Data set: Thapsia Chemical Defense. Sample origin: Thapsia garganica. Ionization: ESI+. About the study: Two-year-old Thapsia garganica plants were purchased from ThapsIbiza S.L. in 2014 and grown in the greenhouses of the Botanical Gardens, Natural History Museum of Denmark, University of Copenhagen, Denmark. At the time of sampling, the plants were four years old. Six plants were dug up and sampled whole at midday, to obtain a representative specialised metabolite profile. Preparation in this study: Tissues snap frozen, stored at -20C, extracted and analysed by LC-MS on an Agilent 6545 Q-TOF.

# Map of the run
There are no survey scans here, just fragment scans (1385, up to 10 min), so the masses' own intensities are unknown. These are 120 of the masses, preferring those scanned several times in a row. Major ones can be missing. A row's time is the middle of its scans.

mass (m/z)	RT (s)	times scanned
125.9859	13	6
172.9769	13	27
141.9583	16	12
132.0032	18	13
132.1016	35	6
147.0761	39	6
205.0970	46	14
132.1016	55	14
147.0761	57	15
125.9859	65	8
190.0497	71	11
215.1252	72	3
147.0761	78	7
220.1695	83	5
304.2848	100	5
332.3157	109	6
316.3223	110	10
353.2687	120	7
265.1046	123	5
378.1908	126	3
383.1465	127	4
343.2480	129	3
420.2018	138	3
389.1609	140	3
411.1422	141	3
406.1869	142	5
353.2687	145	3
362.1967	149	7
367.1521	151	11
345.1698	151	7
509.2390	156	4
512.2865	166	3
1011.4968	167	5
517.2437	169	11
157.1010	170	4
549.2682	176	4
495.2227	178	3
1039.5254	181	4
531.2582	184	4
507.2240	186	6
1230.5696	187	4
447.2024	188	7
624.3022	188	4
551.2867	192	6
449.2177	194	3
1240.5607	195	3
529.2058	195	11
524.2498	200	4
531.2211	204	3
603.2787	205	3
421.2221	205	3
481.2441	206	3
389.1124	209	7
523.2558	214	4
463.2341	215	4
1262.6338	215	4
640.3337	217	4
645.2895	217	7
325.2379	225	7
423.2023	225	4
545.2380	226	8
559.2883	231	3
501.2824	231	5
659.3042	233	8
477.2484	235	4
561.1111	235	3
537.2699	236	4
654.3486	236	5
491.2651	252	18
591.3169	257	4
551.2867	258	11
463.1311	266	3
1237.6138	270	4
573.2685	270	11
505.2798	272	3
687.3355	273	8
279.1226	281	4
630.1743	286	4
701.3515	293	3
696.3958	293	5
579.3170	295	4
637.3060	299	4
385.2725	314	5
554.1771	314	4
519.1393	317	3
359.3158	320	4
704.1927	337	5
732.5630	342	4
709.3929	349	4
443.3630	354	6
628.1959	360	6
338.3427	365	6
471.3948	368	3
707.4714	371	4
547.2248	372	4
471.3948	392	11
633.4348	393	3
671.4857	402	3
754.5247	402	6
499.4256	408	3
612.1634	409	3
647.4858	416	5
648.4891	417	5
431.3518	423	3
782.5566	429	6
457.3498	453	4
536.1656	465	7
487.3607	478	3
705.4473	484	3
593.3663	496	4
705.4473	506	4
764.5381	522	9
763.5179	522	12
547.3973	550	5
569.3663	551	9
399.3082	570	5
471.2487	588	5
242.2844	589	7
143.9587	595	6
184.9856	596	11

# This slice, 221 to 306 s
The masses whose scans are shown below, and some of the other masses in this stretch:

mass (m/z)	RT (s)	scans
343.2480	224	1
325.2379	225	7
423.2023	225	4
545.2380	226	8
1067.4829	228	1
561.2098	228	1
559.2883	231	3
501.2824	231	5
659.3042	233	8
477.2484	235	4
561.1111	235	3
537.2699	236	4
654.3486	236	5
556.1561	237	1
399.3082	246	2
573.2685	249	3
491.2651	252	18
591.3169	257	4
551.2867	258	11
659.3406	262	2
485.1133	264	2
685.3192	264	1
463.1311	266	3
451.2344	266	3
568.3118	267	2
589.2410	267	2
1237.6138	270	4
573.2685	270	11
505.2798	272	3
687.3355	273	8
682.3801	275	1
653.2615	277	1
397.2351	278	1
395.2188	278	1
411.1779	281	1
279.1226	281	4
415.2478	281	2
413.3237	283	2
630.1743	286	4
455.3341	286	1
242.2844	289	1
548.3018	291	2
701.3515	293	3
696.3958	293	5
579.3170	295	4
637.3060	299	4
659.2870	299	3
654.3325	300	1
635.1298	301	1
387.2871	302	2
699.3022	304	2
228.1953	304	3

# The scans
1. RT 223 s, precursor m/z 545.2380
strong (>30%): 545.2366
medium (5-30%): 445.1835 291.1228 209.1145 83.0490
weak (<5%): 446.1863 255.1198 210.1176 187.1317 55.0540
[M+Na]+ of C27H38O10, probably Neohelmanthicin C, CC=C(C)C(=O)OC(c1cc(OC)c2c(c1)OCO2)C(C)OC(=O)C(C)(O)C(C)OC(=O)CCCCC. Estimated probability 0.73. Class: Benzodioxoles.
Possible structures for C27H38O10 [M+Na]+ (probability): Neohelmanthicin C, CC=C(C)C(=O)OC(c1cc(OC)c2c(c1)OCO2)C(C)OC(=O)C(C)(O)C(C)OC(=O)CCCCC (73%); something else (27%)
Fragment ions: 83.0490 = C5H7O+ (piece *C(=O)C(C)=CC); 209.1145 = C10H18NaO3+; 255.1198 = C11H20NaO5+; 291.1228 = C16H19O5+ (piece *C(C)C(OC(=O)C(C)=CC)c1cc(OC)c2c(c1)OCO2); 545.2366 = precursor

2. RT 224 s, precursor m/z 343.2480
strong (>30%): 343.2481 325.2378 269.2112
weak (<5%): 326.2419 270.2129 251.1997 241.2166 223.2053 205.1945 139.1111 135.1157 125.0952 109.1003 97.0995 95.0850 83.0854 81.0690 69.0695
Ion C19H35O5+, likely [M+H]+ of C19H34O5; structure open. Estimated probability 0.81.
Possible structures for C19H34O5 [M+H]+ (probability): 2-(hydroxymethyl)-1,4-dioxacycloicosane-5,20-dione, O=C1CCCCCCCCCCCCCCC(=O)OC(CO)CO1 (15%); 3-hydroxy-1,5-dioxacyclohenicosane-6,21-dione, O=C1CCCCCCCCCCCCCCC(=O)OCC(O)CO1 (5%); something else (80%)
Fragment ions: 69.0695 = C5H9+; 81.0690 = C6H9+; 95.0850 = C7H11+; 109.1003 = C8H13+; 135.1157 = C10H15+; 139.1111 = C9H15O+; 205.1945 = C15H25+; 223.2053 = C15H27O+; 251.1997 = C16H27O2+; 269.2112 = C16H29O3+; 325.2378 = C19H33O4+; 343.2481 = precursor

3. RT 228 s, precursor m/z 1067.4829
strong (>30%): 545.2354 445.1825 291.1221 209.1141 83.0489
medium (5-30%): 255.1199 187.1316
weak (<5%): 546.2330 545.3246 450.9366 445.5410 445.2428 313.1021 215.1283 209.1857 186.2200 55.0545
Appears at about the same time as scan 1, and together they fit one molecule, C27H38O10, as [M+Na]+ there and [2M+Na]+ here. So this ion is probably C54H76NaO20+.
Fragment ions: 83.0489 = C5H7O+; 187.1316 = C10H19O3+; 209.1141 = C10H18NaO3+; 255.1199 = C11H20NaO5+; 291.1221 = C16H19O5+

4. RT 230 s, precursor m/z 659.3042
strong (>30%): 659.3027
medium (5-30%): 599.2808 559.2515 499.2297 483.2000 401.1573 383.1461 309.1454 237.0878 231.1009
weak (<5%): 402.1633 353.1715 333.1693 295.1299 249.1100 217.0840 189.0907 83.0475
Ion C33H48NaO12+, likely [M+Na]+ of C33H48O12; structure open. Estimated probability 0.94. Class: Carboxylic acids and derivatives.
Possible structures for C33H48O12 [M+Na]+ (probability): CC=C(C)C(=O)OC1C(C)=C2C(C1OC(=O)CCCCCCC)C(C)(OC(C)=O)CC(OC(=O)CC)C1(O)C2OC(=O)C1(C)O (7%); CC=C(C)C(=O)OC1C(C)=C2C(C1OC(=O)CCCCC)C(C)(OC(C)=O)CC(OC(=O)C(C)CC)C1(O)C2OC(=O)C1(C)O (in silico) (7%); CC=C(C)C(=O)OC1C(C)=C2C(C1OC(=O)CCCCC)C(C)(OC(C)=O)CC(OC(=O)CCC)C1(O)C2OC2OCOC21C (4%); something else (82%)
Fragment ions: 83.0475 = C3H8NaO+; 189.0907 = C12H13O2+; 217.0840 = C11H14NaO3+; 231.1009 = C14H15O3+; 237.0878 = C14H14NaO2+; 295.1299 = C17H20NaO3+; 309.1454 = C18H22NaO3+; 333.1693 = C19H25O5+; 353.1715 = C20H26NaO4+; 483.2000 = C25H32NaO8+; 599.2808 = C31H44NaO10+; 659.3027 = precursor

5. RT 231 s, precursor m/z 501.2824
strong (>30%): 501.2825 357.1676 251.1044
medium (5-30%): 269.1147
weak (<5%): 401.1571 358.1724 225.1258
Formula candidates: C27H42NaO7+, score 0.37. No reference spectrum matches.

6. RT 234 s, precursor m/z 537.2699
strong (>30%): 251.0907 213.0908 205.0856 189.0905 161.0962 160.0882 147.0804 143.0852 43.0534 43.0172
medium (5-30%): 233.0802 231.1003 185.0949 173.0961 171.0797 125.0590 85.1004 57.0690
Composition C28H41O10+; not identified further. Estimated probability 0.93.
Fragment ions: 43.0172 = C2H3O+; 43.0534 = C3H7+; 57.0690 = C4H9+; 85.1004 = C6H13+; 125.0590 = C7H9O2+; 143.0852 = C11H11+; 147.0804 = C10H11O+; 160.0882 = C11H12O+•; 161.0962 = C11H13O+; 171.0797 = C12H11O+; 173.0961 = C12H13O+; 185.0949 = C13H13O+; 189.0905 = C12H13O2+; 205.0856 = C12H13O3+; 213.0908 = C14H13O2+; 231.1003 = C14H15O3+; 233.0802 = C13H13O4+; 251.0907 = C13H15O5+

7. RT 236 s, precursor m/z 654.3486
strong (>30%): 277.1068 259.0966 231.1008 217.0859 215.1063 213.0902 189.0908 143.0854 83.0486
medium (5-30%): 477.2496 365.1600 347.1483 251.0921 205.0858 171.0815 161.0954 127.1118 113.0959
Elutes with scan 4, and together they fit one molecule, C33H48O12, as [M+Na]+ there and [M+NH4]+ here. So this ion is probably C33H52NO12+.
Possible structures for C33H48O12 [M+NH4]+ (probability): CC=C(C)C(=O)OC1C(C)=C2C(C1OC(=O)CCCCCC)C(C)(OC(C)=O)CC(OC(=O)CCC)C1(O)C2OC(=O)C1(C)O (in silico) (13%); CC=C(C)C(=O)OC1C(C)=C2C(C1OC(=O)CCCCCCC)C(C)(OC(C)=O)CC(OC(=O)CC)C1(O)C2OC(=O)C1(C)O (7%); CC=C(C)C(=O)OC1C(C)=C2C(C1OC(=O)CCCCC)C(C)(OC(C)=O)CC(OC(=O)CCC)C1(O)C2OC2OCOC21C (3%); something else (77%)
Fragment ions: 83.0486 = C5H7O+; 113.0959 = C7H13O+; 127.1118 = C8H15O+; 143.0854 = C11H11+; 161.0954 = C11H13O+; 189.0908 = C12H13O2+; 205.0858 = C12H13O3+; 213.0902 = C14H13O2+; 215.1063 = C14H15O2+; 217.0859 = C13H13O3+; 231.1008 = C14H15O3+; 251.0921 = C13H15O5+; 259.0966 = C15H15O4+; 277.1068 = C15H17O5+; 347.1483 = C19H23O6+; 365.1600 = C19H25O7+; 477.2496 = C26H37O8+

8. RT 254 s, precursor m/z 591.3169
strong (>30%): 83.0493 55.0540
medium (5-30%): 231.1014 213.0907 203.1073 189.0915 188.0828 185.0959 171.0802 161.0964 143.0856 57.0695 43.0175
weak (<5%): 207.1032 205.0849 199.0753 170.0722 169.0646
Composition C32H47O10+; not identified further. Estimated probability 0.97.
Fragment ions: 43.0175 = C2H3O+; 55.0540 = C4H7+; 57.0695 = C4H9+; 83.0493 = C5H7O+; 143.0856 = C11H11+; 161.0964 = C11H13O+; 169.0646 = C12H9O+; 171.0802 = C12H11O+; 185.0959 = C13H13O+; 189.0915 = C12H13O2+; 199.0753 = C13H11O2+; 203.1073 = C13H15O2+; 205.0849 = C12H13O3+; 213.0907 = C14H13O2+; 231.1014 = C14H15O3+

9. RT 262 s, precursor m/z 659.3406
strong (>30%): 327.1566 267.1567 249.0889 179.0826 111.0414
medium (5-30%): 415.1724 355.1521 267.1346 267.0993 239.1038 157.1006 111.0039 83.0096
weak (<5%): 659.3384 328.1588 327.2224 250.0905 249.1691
By mass alone: 157.1006 C12H13+. Formula candidates: C34H52NaO11+, score 0.16. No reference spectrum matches.

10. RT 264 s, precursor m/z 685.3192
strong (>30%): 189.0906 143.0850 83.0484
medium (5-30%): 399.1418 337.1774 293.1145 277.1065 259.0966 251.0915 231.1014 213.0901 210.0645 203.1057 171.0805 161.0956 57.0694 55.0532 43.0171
By mass alone: 143.0850 C11H11+, 57.0694 C4H9+, 55.0532 C4H7+, 43.0171 C2H3O+. Formula candidates: C30H54O15P+, score 0.16. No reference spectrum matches.

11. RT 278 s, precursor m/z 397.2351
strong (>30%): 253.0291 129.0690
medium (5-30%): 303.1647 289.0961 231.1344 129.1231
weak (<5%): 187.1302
Ion formula probably C25H33O4+. Another ion of the same compound would help confirm this. Estimated probability 0.61.
Fragment ions: 129.0690 = C10H9+

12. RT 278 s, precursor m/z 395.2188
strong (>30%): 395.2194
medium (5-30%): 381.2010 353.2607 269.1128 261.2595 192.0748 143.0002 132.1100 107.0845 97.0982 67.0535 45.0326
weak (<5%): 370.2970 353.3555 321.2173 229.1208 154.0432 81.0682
Ion formula probably C23H32NaO4+. Estimated probability 0.53.
Possible structures for C23H32O4 [M+Na]+ (probability): C=C(C)C1CCC(C)=CC1c1c(O)cc(CCCCC)c(C(=O)OC)c1O (19%); something else (81%)
Fragment ions: 45.0326 = C2H5O+; 67.0535 = C5H7+; 107.0845 = C8H11+; 269.1128 = C15H18NaO3+; 321.2173 = C21H30NaO+; 381.2010 = C22H30NaO4+; 395.2194 = precursor

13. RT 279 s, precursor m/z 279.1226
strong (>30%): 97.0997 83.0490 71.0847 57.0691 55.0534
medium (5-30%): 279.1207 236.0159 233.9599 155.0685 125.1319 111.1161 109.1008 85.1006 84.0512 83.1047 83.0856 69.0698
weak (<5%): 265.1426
Ion C15H19O5+, likely [M+H]+ of C15H18O5; structure open. Estimated probability 0.94.
Fragment ions: 55.0534 = C4H7+; 57.0691 = C4H9+; 69.0698 = C5H9+; 71.0847 = C5H11+; 83.0490 = C5H7O+; 83.0856 = C6H11+; 85.1006 = C6H13+; 109.1008 = C8H13+; 111.1161 = C8H15+; 279.1207 = precursor

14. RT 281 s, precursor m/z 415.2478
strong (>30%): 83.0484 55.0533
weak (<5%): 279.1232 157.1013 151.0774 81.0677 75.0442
Ion C25H35O5+, likely [M+H]+ of C25H34O5; structure open. Estimated probability 0.74.
Fragment ions: 55.0533 = C4H7+; 83.0484 = C5H7O+

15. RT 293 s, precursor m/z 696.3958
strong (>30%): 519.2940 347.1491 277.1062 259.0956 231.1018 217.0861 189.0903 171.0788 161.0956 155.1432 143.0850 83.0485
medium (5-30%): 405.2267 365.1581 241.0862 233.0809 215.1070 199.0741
[M+NH4]+ of C36H54O12; a weak lead is CC=C(C)C(=O)OC1C(C)=C2C(C1OC(=O)CCCCCCC)C(C)(OC(=O)CCC)CC(OC(=O)CCC)C1(O)C2OC(=O)C1(C)O or something close to it. Estimated probability 0.51. Class: Carboxylic acids and derivatives.
Possible structures for C36H54O12 [M+NH4]+ (probability): CC=C(C)C(=O)OC1C(C)=C2C(C1OC(=O)CCCCCCC)C(C)(OC(=O)CCC)CC(OC(=O)CCC)C1(O)C2OC(=O)C1(C)O (13%); CC=C(C)C(=O)OC1C(C)=C2C(C1OC(=O)CCCCCCCCC)C(C)(OC(C)=O)CC(OC(=O)CCC)C1(O)C2OC(=O)C1(C)O (in silico) (4%); something else (83%)
Fragment ions: 83.0485 = C5H7O+; 143.0850 = C11H11+; 155.1432 = C10H19O+; 161.0956 = C11H13O+; 189.0903 = C12H13O2+; 199.0741 = C13H11O2+; 215.1070 = C14H15O2+; 217.0861 = C13H13O3+; 231.1018 = C14H15O3+; 233.0809 = C13H13O4+; 241.0862 = C15H13O3+; 259.0956 = C15H15O4+; 277.1062 = C15H17O5+; 347.1491 = C19H23O6+; 365.1581 = C19H25O7+; 405.2267 = C23H33O6+; 519.2940 = C29H43O8+

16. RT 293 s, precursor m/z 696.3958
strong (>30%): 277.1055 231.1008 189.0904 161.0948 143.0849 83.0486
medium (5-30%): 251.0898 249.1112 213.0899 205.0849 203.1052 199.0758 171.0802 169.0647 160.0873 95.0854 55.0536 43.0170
[M+NH4]+ of C36H54O12; a weak lead is CC=C(C)C(=O)OC1C(C)=C2C(C1OC(=O)CCCCCCC)C(C)(OC(=O)CCC)CC(OC(=O)CCC)C1(O)C2OC(=O)C1(C)O or something close to it. Estimated probability 0.52. Class: Carboxylic acids and derivatives.
Possible structures for C36H54O12 [M+NH4]+ (probability): CC=C(C)C(=O)OC1C(C)=C2C(C1OC(=O)CCCCCCC)C(C)(OC(=O)CCC)CC(OC(=O)CCC)C1(O)C2OC(=O)C1(C)O (23%); something else (77%)
Fragment ions: 43.0170 = C2H3O+; 55.0536 = C4H7+; 83.0486 = C5H7O+; 95.0854 = C7H11+; 143.0849 = C11H11+; 160.0873 = C11H12O+•; 161.0948 = C11H13O+; 169.0647 = C12H9O+; 171.0802 = C12H11O+; 189.0904 = C12H13O2+; 199.0758 = C13H11O2+; 203.1052 = C13H15O2+; 205.0849 = C12H13O3+; 213.0899 = C14H13O2+; 231.1008 = C14H15O3+; 249.1112 = C14H17O4+; 251.0898 = C13H15O5+; 277.1055 = C15H17O5+

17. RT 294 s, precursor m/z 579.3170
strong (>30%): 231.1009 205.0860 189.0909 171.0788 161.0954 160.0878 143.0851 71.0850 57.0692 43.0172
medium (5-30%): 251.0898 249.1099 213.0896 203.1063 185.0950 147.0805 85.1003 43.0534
Ion formula probably C31H47O10+. Estimated probability 0.77.
Fragment ions: 43.0172 = C2H3O+; 43.0534 = C3H7+; 57.0692 = C4H9+; 71.0850 = C5H11+; 85.1003 = C6H13+; 143.0851 = C11H11+; 147.0805 = C10H11O+; 160.0878 = C11H12O+•; 161.0954 = C11H13O+; 185.0950 = C13H13O+; 189.0909 = C12H13O2+; 203.1063 = C13H15O2+; 205.0860 = C12H13O3+; 213.0896 = C14H13O2+; 231.1009 = C14H15O3+; 251.0898 = C13H15O5+

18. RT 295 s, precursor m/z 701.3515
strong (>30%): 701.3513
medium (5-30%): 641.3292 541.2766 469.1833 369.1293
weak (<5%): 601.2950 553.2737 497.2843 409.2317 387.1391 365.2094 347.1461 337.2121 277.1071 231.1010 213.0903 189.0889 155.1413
Elutes with scan 15, and together they fit one molecule, C36H54O12, as [M+NH4]+ there and [M+Na]+ here. So this ion is probably C36H54NaO12+.
Possible structures for C36H54O12 [M+Na]+ (probability): CC=C(C)C(=O)OC1C(C)=C2C(C1OC(=O)CCCCCCCCC)C(C)(OC(C)=O)CC(OC(=O)CCC)C1(O)C2OC(=O)C1(C)O (in silico) (11%); CC=C(C)C(=O)OC1C(C)=C2C(C1OC(=O)CCCCCCC)C(C)(OC(=O)CCC)CC(OC(=O)CCC)C1(O)C2OC(=O)C1(C)O (9%); CC=C(C)C(=O)OC1C(C)=C2C(C1OC(=O)CCCCC(C)CC)C(C)(OC(C)=O)CC(OC(=O)C(C)CC)C1(O)C2OC(=O)C1(C)O (6%); something else (74%)
Fragment ions: 189.0889 = C10H14NaO2+; 213.0903 = C14H13O2+; 231.1010 = C14H15O3+; 277.1071 = C15H17O5+; 337.2121 = C21H30NaO2+; 387.1391 = C19H24NaO7+; 409.2317 = C24H34NaO4+; 469.1833 = C24H30NaO8+; 497.2843 = C28H42NaO6+; 553.2737 = C30H42NaO8+; 601.2950 = C31H46NaO10+; 641.3292 = C34H50NaO10+; 701.3513 = precursor

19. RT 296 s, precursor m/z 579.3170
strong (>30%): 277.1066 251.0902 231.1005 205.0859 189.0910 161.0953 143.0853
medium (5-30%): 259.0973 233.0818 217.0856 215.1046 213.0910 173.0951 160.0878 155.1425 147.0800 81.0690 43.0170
By mass alone: 143.0853 C11H11+, 43.0170 C2H3O+. Formula candidates: C31H47O10+, score 0.45. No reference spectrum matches.

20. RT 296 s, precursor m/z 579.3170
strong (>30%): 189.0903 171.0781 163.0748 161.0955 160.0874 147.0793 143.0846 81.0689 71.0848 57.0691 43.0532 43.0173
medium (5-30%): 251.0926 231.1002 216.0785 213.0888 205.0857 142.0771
Ion formula probably C31H47O10+. Estimated probability 0.77.
Fragment ions: 43.0173 = C2H3O+; 43.0532 = C3H7+; 57.0691 = C4H9+; 71.0848 = C5H11+; 81.0689 = C6H9+; 142.0771 = C11H10+•; 143.0846 = C11H11+; 147.0793 = C10H11O+; 160.0874 = C11H12O+•; 161.0955 = C11H13O+; 163.0748 = C10H11O2+; 189.0903 = C12H13O2+; 205.0857 = C12H13O3+; 216.0785 = C13H12O3+•; 231.1002 = C14H15O3+; 251.0926 = C13H15O5+

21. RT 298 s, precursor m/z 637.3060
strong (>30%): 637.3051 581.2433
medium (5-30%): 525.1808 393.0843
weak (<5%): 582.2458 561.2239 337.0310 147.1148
Ion formula probably C23H46N6NaO13+. A better scan would help confirm this.

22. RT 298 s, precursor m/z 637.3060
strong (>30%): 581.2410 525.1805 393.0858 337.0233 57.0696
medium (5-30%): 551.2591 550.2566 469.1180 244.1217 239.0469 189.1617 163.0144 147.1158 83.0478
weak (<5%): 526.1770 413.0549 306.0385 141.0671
[M+H]+ of C33H50O8P2; best candidate, uncertain: CC(C)(C)c1ccc(OP2(=O)OCC3(CO2)COP(=O)(Oc2ccc(C(C)(C)C)cc2C(C)(C)C)OC3)c(C(C)(C)C)c1. Estimated probability 0.63.
Possible structures for C33H50O8P2 [M+H]+ (probability): CC(C)(C)c1ccc(OP2(=O)OCC3(CO2)COP(=O)(Oc2ccc(C(C)(C)C)cc2C(C)(C)C)OC3)c(C(C)(C)C)c1 (63%); something else (37%)
Fragment ions: 57.0696 = C4H9+; 141.0671 = C4H14O3P+; 147.1158 = C11H15+; 163.0144 = C5H8O4P+; 239.0469 = C11H12O4P+; 393.0858 = C15H23O8P2+; 469.1180 = C21H27O8P2+; 525.1805 = C25H35O8P2+; 550.2566 = C29H44O6P2+•; 581.2410 = C29H43O8P2+

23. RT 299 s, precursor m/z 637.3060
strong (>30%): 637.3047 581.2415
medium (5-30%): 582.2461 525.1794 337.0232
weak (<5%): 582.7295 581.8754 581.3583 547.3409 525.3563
Ion formula probably C23H46N6NaO13+. A better scan would help confirm this. Estimated probability 0.85.
Fragment ions: 581.2415 = C19H38N6NaO13+; 637.3047 = precursor

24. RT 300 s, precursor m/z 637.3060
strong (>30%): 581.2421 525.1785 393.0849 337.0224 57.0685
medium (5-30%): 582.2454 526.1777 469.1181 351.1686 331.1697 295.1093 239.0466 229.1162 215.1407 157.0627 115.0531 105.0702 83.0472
[M+H]+ of C33H50O8P2; best candidate, uncertain: CC(C)(C)c1ccc(OP2(=O)OCC3(CO2)COP(=O)(Oc2ccc(C(C)(C)C)cc2C(C)(C)C)OC3)c(C(C)(C)C)c1. Estimated probability 0.62.
Possible structures for C33H50O8P2 [M+H]+ (probability): CC(C)(C)c1ccc(OP2(=O)OCC3(CO2)COP(=O)(Oc2ccc(C(C)(C)C)cc2C(C)(C)C)OC3)c(C(C)(C)C)c1 (62%); something else (38%)
Fragment ions: 105.0702 = C8H9+; 115.0531 = C9H7+; 157.0627 = C4H14O4P+; 239.0466 = C11H12O4P+; 331.1697 = C23H23O2+; 337.0224 = C11H15O8P2+; 351.1686 = C12H33O7P2+; 393.0849 = C15H23O8P2+; 469.1181 = C21H27O8P2+; 525.1785 = C25H35O8P2+; 581.2421 = C29H43O8P2+

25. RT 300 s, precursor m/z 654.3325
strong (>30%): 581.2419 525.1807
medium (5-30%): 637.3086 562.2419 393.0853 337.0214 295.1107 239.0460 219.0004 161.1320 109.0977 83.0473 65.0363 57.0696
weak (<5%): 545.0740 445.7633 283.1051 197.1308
Elutes with scan 22, and together they fit one molecule, C33H50O8P2, as [M+H]+ there and [M+NH4]+ here. [M+NH4]+ of C33H50O8P2; best candidate, uncertain: CC(C)(C)c1ccc(OP2(=O)OCC3(CO2)COP(=O)(Oc2ccc(C(C)(C)C)cc2C(C)(C)C)OC3)c(C(C)(C)C)c1. Estimated probability 0.69.
Possible structures for C33H50O8P2 [M+NH4]+ (probability): CC(C)(C)c1ccc(OP2(=O)OCC3(CO2)COP(=O)(Oc2ccc(C(C)(C)C)cc2C(C)(C)C)OC3)c(C(C)(C)C)c1 (69%); something else (31%)
Fragment ions: 57.0696 = C4H9+; 161.1320 = C12H17+; 239.0460 = C11H12O4P+; 393.0853 = C15H23O8P2+; 525.1807 = C25H35O8P2+; 581.2419 = C29H43O8P2+; 637.3086 = C33H51O8P2+

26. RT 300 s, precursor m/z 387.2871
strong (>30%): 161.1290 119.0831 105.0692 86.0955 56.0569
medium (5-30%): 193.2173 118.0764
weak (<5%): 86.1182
By mass alone: 105.0692 C8H9+, 86.0955 C5H12N+. Commonly read as 86.0955 (leucine or isoleucine immonium), though other structures fit. No confident formula. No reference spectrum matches.

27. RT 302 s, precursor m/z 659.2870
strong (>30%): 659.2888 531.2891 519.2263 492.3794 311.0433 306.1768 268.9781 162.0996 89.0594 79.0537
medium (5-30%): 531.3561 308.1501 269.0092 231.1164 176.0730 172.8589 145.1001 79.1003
Comes out with scan 22, and together they fit one molecule, C33H50O8P2, as [M+H]+ there and [M+Na]+ here. Without that clue: By mass alone: 89.0594 C4H9O2+, 79.0537 C6H7+. Commonly read as 89.0594 (polyethylene glycol unit), though other structures fit. No confident formula. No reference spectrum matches.

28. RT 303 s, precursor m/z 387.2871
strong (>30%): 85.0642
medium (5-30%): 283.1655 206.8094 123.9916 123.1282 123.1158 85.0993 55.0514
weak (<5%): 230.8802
Formula candidates: C25H39O3+, score 0.14. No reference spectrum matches.

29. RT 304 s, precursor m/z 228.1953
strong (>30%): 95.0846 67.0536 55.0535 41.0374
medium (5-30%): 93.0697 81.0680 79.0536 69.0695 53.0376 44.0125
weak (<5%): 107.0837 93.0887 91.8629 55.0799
Composition C13H26NO2+; not identified further. Estimated probability 0.99.
Fragment ions: 41.0374 = C3H5+; 44.0125 = CH2NO+; 53.0376 = C4H5+; 55.0535 = C4H7+; 67.0536 = C5H7+; 69.0695 = C5H9+; 79.0536 = C6H7+; 93.0697 = C7H9+; 95.0846 = C7H11+

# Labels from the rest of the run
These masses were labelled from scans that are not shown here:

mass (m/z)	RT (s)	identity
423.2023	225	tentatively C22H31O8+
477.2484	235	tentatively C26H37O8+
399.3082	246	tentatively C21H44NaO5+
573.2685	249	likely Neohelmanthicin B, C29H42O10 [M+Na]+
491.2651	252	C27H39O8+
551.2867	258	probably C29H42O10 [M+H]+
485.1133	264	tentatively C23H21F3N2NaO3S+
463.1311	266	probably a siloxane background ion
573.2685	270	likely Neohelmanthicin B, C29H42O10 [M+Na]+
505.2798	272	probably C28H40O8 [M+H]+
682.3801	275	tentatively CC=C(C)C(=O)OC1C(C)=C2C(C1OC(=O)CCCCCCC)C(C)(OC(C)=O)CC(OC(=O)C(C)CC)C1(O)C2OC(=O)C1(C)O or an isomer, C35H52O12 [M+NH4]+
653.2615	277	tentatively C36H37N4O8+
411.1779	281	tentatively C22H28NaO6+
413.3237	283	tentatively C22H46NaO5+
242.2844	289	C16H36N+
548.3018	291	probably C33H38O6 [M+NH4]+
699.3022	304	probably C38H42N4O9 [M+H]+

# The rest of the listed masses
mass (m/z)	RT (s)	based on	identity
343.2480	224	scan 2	probably C19H34O5 [M+H]+
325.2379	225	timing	probably [M+H-H2O]+ of the molecule that gives 343.2480 (C19H34O5)
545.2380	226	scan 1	likely Neohelmanthicin C, C27H38O10 [M+Na]+
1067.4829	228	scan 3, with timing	probably [2M+Na]+ of the molecule that gives 545.2380 (likely Neohelmanthicin C)
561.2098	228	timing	probably [M+K]+ of the molecule that gives 545.2380 (likely Neohelmanthicin C)
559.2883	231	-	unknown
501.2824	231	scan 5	unknown
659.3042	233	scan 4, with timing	probably [M+Na]+ of the molecule that gives 654.3486 (C33H48O12)
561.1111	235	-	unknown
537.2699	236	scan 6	C28H41O10+
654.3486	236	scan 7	probably C33H48O12 [M+NH4]+
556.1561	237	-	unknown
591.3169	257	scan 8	C32H47O10+
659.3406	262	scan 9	unknown
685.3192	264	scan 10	unknown
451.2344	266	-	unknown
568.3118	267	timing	probably [M+NH4]+ of the molecule that gives 573.2685 (likely Neohelmanthicin B)
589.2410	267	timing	probably [M+K]+ of the molecule that gives 573.2685 (likely Neohelmanthicin B)
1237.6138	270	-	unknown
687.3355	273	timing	probably [M+Na]+ of the molecule that gives 682.3801 (C35H52O12)
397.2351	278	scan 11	tentatively C25H33O4+
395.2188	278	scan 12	tentatively C23H32NaO4+
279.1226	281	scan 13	probably C15H18O5 [M+H]+
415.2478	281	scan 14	probably C25H34O5 [M+H]+
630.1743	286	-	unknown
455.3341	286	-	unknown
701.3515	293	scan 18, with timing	probably [M+Na]+ of the molecule that gives 696.3958 (C36H54O12)
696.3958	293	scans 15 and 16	tentatively CC=C(C)C(=O)OC1C(C)=C2C(C1OC(=O)CCCCCCC)C(C)(OC(=O)CCC)CC(OC(=O)CCC)C1(O)C2OC(=O)C1(C)O or an isomer, C36H54O12 [M+NH4]+
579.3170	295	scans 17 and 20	tentatively C31H47O10+
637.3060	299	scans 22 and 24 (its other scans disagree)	tentatively CC(C)(C)c1ccc(OP2(=O)OCC3(CO2)COP(=O)(Oc2ccc(C(C)(C)C)cc2C(C)(C)C)OC3)c(C(C)(C)C)c1, C33H50O8P2 [M+H]+, usually a lab contaminant
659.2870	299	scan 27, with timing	probably [M+Na]+ of the molecule that gives 637.3060 (C33H50O8P2), usually a lab contaminant
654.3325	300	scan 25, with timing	probably [M+NH4]+ of the molecule that gives 637.3060 (C33H50O8P2), usually a lab contaminant
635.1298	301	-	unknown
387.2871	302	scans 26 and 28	unknown
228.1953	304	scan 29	C13H26NO2+

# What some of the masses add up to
- At 224 s, 2 masses probably come from one molecule, C19H34O5: 343.2480 [M+H]+ and 325.2379 [M+H-H2O]+.
- At 226 s, 3 masses probably come from one molecule, likely Neohelmanthicin C (C27H38O10): 545.2380 [M+Na]+, 561.2098 [M+K]+ and 1067.4829 [2M+Na]+.
- At 236 s, 2 masses probably come from one molecule, C33H48O12: 654.3486 [M+NH4]+ and 659.3042 [M+Na]+.
- At 270 s, 3 masses probably come from one molecule, likely Neohelmanthicin B (C29H42O10): 573.2685 [M+Na]+, 568.3118 [M+NH4]+ and 589.2410 [M+K]+.
- At 275 s, 2 masses probably come from one molecule, tentatively CC=C(C)C(=O)OC1C(C)=C2C(C1OC(=O)CCCCCCC)C(C)(OC(C)=O)CC(OC(=O)C(C)CC)C1(O)C2OC(=O)C1(C)O or an isomer (C35H52O12): 682.3801 [M+NH4]+ and 687.3355 [M+Na]+.
- At 293 s, 2 masses probably come from one molecule, tentatively CC=C(C)C(=O)OC1C(C)=C2C(C1OC(=O)CCCCCCC)C(C)(OC(=O)CCC)CC(OC(=O)CCC)C1(O)C2OC(=O)C1(C)O or an isomer (C36H54O12): 696.3958 [M+NH4]+ and 701.3515 [M+Na]+.
- At 299 s, 3 masses probably come from one molecule, tentatively CC(C)(C)c1ccc(OP2(=O)OCC3(CO2)COP(=O)(Oc2ccc(C(C)(C)C)cc2C(C)(C)C)OC3)c(C(C)(C)C)c1 (C33H50O8P2), usually a lab contaminant: 637.3060 [M+H]+, 659.2870 [M+Na]+ and 654.3325 [M+NH4]+.